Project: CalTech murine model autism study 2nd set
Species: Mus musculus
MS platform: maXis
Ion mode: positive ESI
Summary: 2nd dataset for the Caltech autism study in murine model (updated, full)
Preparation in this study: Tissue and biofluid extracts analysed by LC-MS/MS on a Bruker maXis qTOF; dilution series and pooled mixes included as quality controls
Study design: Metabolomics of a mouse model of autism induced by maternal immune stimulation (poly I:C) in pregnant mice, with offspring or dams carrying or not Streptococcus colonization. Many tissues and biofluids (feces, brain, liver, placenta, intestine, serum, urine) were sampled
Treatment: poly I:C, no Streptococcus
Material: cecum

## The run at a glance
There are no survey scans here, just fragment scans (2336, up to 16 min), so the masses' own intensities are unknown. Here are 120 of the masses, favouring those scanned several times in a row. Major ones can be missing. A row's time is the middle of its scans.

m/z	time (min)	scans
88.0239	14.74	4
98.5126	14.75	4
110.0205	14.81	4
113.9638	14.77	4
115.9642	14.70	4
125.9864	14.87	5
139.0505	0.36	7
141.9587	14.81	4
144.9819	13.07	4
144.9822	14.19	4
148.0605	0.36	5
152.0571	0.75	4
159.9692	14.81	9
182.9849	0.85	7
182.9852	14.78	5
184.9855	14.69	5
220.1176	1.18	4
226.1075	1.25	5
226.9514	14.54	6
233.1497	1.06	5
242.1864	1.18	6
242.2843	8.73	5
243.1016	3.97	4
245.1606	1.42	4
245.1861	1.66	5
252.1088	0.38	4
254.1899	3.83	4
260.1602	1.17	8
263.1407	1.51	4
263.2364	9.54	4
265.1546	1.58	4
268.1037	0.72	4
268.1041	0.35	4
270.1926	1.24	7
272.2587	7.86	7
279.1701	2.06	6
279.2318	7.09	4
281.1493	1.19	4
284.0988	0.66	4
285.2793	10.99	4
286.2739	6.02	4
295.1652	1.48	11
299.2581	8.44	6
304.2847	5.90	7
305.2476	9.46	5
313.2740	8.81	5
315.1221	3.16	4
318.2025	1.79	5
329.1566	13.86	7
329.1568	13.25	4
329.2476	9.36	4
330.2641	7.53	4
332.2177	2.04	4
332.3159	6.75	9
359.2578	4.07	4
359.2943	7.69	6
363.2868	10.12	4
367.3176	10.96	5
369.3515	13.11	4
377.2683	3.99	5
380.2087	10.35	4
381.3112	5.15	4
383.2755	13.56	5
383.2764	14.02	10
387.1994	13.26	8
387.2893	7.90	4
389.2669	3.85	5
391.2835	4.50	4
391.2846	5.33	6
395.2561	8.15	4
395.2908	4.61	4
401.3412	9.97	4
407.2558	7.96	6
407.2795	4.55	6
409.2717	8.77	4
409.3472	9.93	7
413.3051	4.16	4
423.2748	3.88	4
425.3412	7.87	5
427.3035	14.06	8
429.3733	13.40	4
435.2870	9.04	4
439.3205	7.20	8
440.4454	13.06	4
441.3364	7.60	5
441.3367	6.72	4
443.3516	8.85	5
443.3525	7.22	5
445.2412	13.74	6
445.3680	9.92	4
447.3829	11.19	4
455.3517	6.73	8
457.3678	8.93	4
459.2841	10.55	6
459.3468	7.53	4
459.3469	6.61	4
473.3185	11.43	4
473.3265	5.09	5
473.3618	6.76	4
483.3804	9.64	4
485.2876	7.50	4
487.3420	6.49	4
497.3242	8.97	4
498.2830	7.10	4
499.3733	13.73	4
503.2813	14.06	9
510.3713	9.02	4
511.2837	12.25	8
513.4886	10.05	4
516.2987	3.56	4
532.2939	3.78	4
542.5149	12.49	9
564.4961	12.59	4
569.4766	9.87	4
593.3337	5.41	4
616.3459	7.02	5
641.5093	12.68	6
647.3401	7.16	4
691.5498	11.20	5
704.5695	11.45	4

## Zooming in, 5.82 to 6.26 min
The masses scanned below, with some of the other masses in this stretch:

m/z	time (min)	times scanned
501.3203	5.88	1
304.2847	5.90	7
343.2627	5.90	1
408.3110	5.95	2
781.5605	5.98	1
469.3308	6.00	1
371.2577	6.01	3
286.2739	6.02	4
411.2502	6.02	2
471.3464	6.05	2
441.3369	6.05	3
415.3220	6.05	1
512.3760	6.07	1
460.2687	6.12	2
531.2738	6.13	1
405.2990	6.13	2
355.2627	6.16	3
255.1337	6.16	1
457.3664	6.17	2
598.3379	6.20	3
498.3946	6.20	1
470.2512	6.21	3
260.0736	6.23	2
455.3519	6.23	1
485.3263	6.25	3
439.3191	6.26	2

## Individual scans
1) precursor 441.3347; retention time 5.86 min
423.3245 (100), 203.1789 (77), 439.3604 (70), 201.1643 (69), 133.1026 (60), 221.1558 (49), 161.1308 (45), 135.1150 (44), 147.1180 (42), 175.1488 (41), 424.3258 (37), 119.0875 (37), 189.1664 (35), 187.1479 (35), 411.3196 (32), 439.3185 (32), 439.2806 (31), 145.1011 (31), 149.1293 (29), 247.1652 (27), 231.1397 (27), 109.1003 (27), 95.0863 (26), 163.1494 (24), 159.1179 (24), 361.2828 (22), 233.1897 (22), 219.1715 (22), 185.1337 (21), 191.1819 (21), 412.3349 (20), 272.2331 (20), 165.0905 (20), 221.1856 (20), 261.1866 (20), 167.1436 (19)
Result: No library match. No formula scored well. Mass differences fit H2O to 423.3245. Small ions: 167.1436 C11H19O+, 145.1011 C11H13+.

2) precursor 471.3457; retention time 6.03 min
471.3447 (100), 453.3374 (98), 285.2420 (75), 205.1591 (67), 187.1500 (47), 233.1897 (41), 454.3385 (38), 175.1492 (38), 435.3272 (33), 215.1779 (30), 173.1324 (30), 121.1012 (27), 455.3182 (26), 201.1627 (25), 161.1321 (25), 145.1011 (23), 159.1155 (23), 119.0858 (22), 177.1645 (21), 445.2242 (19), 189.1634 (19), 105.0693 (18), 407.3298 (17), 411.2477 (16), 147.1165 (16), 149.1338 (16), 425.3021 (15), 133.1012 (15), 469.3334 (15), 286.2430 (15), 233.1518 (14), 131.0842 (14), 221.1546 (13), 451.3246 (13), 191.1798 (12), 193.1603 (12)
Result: Ion formula C30H47O4+; adduct and structure open.
Assigned peaks:
105.0693 = C8H9+
119.0858 = C9H11+
121.1012 = C9H13+
133.1012 = C10H13+
145.1011 = C11H13+
147.1165 = C11H15+
161.1321 = C12H17+
173.1324 = C13H17+
177.1645 = C13H21+
189.1634 = C14H21+
191.1798 = C14H23+
205.1591 = C14H21O+
221.1546 = C14H21O2+
233.1897 = C16H25O+
285.2420 = C17H33O3+
407.3298 = C29H43O+ loss of CH2O2 + H2O
435.3272 = C30H43O2+ loss of 2 H2O
453.3374 = C30H45O3+ loss of H2O
471.3447 = C30H47O4+ precursor

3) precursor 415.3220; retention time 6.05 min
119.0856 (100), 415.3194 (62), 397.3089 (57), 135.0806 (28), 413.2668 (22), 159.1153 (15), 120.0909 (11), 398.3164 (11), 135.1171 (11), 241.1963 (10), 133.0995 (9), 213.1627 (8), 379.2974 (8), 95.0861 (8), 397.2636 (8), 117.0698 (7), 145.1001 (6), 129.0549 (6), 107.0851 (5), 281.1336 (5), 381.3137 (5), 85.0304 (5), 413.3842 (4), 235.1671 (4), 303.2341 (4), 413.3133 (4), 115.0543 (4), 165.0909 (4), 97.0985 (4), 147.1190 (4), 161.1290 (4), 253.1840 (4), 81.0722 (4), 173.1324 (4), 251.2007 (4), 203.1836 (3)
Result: Ion formula C27H43O3+; adduct and structure open. Class: Steroids and steroid derivatives.
Assigned peaks:
95.0861 = C7H11+
107.0851 = C8H11+
115.0543 = C9H7+
117.0698 = C9H9+
119.0856 = C9H11+
129.0549 = C6H9O3+
135.0806 = C9H11O+
135.1171 = C10H15+
397.3089 = C27H41O2+ loss of H2O
415.3194 = C27H43O3+ precursor
Possible structures (probability):
9% CC(CCCC(C)C1CCC2C3=CC=C4CC(O)CCC4(C)C3CCC21C)C(=O)O as [M+H]+
4% CCC1C(O)C2C(CC(O)C3(C)C(C(C)CC(C)C(=O)O)CCC23)C2(C)CCC(O)CC12 as [M+H-2H2O]+
87% not listed

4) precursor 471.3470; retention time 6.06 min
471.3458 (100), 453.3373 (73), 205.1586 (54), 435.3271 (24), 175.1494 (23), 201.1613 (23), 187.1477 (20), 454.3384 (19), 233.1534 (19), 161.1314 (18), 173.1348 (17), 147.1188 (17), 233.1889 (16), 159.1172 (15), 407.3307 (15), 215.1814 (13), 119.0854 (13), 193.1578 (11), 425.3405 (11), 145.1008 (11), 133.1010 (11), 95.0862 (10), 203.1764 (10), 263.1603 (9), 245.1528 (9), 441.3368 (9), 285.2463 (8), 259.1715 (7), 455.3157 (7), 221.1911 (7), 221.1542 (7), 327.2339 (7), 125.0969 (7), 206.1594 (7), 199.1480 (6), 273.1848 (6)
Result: Ion formula C30H47O4+; adduct and structure open. Class: Prenol lipids.
Assigned peaks:
95.0862 = C7H11+
119.0854 = C9H11+
125.0969 = C8H13O+
133.1010 = C10H13+
145.1008 = C11H13+
159.1172 = C12H15+
187.1477 = C14H19+
193.1578 = C13H21O+
199.1480 = C15H19+
205.1586 = C14H21O+
221.1542 = C14H21O2+
233.1534 = C15H21O2+
245.1528 = C16H21O2+
273.1848 = C18H25O2+
407.3307 = C29H43O+ loss of CH2O2 + H2O
425.3405 = C29H45O2+ loss of CH2O2
435.3271 = C30H43O2+ loss of 2 H2O
441.3368 = C29H45O3+ loss of CH2O
453.3373 = C30H45O3+ loss of H2O
455.3157 = C29H43O4+ loss of CH4
471.3458 = C30H47O4+ precursor

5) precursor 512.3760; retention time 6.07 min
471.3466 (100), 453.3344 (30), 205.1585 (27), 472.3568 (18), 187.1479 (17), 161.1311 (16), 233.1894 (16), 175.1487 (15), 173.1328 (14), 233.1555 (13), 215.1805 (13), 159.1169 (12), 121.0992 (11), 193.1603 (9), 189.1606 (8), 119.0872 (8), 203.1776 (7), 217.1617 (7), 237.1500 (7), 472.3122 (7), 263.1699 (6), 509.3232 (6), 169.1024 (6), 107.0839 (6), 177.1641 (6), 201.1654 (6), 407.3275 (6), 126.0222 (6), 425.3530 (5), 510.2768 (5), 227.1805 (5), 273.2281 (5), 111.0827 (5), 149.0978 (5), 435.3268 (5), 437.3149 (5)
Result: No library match. No formula scored well. Small ions: 173.1328 C13H17+, 159.1169 C12H15+.

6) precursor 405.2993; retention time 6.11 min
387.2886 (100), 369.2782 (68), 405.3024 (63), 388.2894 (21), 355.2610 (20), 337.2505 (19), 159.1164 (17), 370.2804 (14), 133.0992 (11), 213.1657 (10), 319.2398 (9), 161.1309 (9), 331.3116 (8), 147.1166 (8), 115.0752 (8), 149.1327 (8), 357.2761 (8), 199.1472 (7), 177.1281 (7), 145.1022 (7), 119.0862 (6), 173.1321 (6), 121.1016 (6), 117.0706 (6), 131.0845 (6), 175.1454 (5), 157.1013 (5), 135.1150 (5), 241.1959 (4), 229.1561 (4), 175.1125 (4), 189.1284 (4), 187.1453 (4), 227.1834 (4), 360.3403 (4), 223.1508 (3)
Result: Ion C25H41O4+, likely [M+H]+ of C25H40O4; structure open.
Assigned peaks:
115.0752 = C6H11O2+
117.0706 = C9H9+
119.0862 = C9H11+
121.1016 = C9H13+
145.1022 = C11H13+
147.1166 = C11H15+
149.1327 = C11H17+
157.1013 = C12H13+
159.1164 = C12H15+
173.1321 = C13H17+
177.1281 = C12H17O+
199.1472 = C15H19+
241.1959 = C18H25+
369.2782 = C25H37O2+ loss of 2 H2O
387.2886 = C25H39O3+ loss of H2O
405.3024 = C25H41O4+ precursor

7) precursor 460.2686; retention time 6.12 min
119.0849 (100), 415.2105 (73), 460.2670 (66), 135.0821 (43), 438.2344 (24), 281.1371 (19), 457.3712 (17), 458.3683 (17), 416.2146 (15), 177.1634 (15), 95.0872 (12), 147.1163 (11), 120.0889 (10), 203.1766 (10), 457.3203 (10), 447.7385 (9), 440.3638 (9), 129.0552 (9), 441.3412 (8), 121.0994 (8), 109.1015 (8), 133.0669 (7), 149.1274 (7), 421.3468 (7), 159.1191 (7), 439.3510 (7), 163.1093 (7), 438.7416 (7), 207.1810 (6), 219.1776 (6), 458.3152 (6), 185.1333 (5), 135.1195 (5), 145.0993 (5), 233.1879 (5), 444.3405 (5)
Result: Ion formula probably C26H38NO6+.
Assigned peaks:
109.1015 = C8H13+
119.0849 = C9H11+
129.0552 = C6H9O3+
147.1163 = C11H15+
177.1634 = C13H21+
185.1333 = C14H17+
415.2105 = C24H31O6+ loss of C2H7N
460.2670 = C26H38NO6+ precursor

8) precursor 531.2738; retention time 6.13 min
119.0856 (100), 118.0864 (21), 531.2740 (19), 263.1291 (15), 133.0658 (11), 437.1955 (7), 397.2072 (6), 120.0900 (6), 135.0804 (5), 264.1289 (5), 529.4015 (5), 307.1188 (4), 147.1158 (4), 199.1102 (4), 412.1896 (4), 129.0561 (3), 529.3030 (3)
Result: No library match. No formula scored well. Small ions: 135.0804 C9H11O+, 119.0856 C9H11+, 118.0864 C5H12NO2+.

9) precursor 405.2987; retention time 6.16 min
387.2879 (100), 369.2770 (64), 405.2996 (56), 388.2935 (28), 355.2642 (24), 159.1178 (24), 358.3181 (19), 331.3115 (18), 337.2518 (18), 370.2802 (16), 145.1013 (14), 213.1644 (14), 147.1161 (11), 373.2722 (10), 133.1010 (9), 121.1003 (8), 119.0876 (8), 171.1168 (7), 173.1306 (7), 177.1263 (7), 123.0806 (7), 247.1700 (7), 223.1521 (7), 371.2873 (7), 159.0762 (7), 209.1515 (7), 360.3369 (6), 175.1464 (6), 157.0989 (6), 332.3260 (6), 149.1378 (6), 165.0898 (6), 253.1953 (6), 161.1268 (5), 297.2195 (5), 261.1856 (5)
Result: Ion formula C25H41O4+; adduct and structure open. This scan alone may not settle the call.
Assigned peaks:
121.1003 = C9H13+
123.0806 = C8H11O+
133.1010 = C10H13+
145.1013 = C11H13+
147.1161 = C11H15+
159.1178 = C12H15+
171.1168 = C13H15+
213.1644 = C16H21+
247.1700 = C16H23O2+
261.1856 = C17H25O2+
337.2518 = C24H33O+
355.2642 = C24H35O2+
387.2879 = C25H39O3+ loss of H2O
405.2996 = C25H41O4+ precursor

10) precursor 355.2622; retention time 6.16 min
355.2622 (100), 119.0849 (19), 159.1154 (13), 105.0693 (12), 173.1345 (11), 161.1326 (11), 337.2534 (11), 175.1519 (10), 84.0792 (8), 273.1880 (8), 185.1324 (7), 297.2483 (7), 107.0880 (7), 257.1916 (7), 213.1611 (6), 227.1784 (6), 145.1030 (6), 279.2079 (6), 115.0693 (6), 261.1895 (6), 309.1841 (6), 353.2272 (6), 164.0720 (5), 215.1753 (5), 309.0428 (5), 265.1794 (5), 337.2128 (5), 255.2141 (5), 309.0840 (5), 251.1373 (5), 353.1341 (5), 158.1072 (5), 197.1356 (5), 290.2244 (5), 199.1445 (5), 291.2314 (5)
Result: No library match. No formula scored well. Small ions: 161.1326 C12H17+, 105.0693 C8H9+.

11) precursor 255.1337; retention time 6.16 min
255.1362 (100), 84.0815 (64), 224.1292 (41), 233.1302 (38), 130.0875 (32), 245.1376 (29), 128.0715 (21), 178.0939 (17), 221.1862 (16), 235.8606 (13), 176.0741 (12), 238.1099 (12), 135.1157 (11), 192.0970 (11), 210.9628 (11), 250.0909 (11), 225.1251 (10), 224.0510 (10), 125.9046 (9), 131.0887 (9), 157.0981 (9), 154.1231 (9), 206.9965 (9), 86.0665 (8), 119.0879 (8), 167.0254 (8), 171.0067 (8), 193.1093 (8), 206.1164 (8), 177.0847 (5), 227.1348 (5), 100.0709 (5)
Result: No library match. No formula scored well. Small ions: 154.1231 C9H16NO+, 84.0815 C5H10N+.

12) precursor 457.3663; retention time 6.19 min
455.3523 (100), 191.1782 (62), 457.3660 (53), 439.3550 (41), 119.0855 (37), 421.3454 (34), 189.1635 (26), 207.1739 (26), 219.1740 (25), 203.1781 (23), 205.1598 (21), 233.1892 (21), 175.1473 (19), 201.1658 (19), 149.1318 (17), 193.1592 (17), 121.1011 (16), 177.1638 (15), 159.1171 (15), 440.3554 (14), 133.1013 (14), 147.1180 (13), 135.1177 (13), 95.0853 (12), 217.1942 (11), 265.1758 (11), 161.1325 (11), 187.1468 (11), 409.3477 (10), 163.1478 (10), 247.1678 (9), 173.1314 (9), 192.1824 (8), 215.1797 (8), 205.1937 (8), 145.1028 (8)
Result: Ion formula C30H49O3+; adduct and structure open.
Assigned peaks:
95.0853 = C7H11+
119.0855 = C9H11+
121.1011 = C9H13+
133.1013 = C10H13+
135.1177 = C10H15+
149.1318 = C11H17+
159.1171 = C12H15+
161.1325 = C12H17+
163.1478 = C12H19+
175.1473 = C13H19+
177.1638 = C13H21+
189.1635 = C14H21+
193.1592 = C13H21O+
207.1739 = C14H23O+
215.1797 = C16H23+
217.1942 = C16H25+
219.1740 = C15H23O+
233.1892 = C16H25O+
409.3477 = C29H45O+ loss of CH4O2
421.3454 = C30H45O+ loss of 2 H2O
457.3660 = C30H49O3+ precursor

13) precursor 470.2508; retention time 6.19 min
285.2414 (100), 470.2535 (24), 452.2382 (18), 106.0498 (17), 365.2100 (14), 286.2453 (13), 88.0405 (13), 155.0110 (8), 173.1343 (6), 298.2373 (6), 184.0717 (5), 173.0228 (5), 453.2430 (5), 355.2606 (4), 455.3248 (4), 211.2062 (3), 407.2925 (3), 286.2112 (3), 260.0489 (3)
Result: A weak lead: LPS 14:0, C20H40NO9P, [M+H]+.
Assigned peaks:
106.0498 = C3H8NO3+
155.0110 = C3H8O5P+
285.2414 = C17H33O3+
298.2373 = C17H32NO3+
355.2606 = C17H40O5P+
365.2100 = C17H34O6P+
470.2535 = C20H41NO9P+ precursor

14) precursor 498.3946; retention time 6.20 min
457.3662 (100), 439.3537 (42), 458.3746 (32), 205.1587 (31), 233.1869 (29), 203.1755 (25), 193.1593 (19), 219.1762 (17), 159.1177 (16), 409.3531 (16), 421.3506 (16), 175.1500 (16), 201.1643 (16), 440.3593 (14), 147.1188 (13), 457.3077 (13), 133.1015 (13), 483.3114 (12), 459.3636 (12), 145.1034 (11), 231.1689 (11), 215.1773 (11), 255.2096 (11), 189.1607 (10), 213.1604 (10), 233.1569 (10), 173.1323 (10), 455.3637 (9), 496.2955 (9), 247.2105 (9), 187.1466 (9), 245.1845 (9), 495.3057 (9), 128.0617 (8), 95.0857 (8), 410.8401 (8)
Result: Ion formula probably C32H52NO3+. This ion alone may not settle the call.

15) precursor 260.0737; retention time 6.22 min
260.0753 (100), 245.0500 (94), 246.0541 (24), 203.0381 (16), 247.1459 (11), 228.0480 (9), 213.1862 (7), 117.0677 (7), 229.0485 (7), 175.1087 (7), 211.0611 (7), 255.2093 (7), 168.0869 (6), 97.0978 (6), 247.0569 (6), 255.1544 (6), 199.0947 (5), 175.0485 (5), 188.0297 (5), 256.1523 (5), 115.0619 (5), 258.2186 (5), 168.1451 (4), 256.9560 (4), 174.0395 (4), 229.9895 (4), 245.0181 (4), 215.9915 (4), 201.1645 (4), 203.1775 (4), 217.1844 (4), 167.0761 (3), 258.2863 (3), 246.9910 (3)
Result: Ion C14H14NO2S+, likely [M+H]+ of C14H13NO2S; structure open. This scan alone may not settle the call.
Assigned peaks:
228.0480 = C13H10NOS+ loss of CH4O
245.0500 = C13H11NO2S+•
260.0753 = C14H14NO2S+ precursor

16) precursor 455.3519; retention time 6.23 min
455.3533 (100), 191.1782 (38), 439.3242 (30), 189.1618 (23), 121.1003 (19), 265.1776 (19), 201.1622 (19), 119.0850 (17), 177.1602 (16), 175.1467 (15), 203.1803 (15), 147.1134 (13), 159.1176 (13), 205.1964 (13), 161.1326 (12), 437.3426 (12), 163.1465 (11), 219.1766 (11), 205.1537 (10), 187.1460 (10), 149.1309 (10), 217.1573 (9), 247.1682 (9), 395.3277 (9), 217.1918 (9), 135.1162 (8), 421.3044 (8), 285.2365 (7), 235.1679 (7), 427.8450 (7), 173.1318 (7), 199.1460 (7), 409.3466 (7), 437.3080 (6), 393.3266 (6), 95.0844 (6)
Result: Ion formula C30H47O3+; adduct and structure open.

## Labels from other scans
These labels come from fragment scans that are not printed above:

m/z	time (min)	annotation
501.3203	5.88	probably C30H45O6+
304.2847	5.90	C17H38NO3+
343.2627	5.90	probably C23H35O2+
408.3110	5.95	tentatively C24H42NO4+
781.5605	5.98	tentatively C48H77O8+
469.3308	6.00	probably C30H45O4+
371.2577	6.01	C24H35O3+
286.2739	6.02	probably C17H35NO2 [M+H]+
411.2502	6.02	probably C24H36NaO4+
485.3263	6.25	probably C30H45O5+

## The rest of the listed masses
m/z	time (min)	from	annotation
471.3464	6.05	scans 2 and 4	C30H47O4+
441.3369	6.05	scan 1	not assigned
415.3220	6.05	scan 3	C27H43O3+
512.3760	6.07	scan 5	not assigned
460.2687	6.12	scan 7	tentatively C26H38NO6+
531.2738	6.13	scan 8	not assigned
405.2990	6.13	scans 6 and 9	probably C25H40O4 [M+H]+
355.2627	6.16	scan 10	not assigned
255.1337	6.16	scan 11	not assigned
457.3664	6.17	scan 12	C30H49O3+
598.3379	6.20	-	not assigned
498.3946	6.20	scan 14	tentatively C32H52NO3+
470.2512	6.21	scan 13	tentatively LPS 14:0, C20H40NO9P [M+H]+
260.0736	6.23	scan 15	probably C14H13NO2S [M+H]+
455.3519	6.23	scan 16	probably C30H47O3+
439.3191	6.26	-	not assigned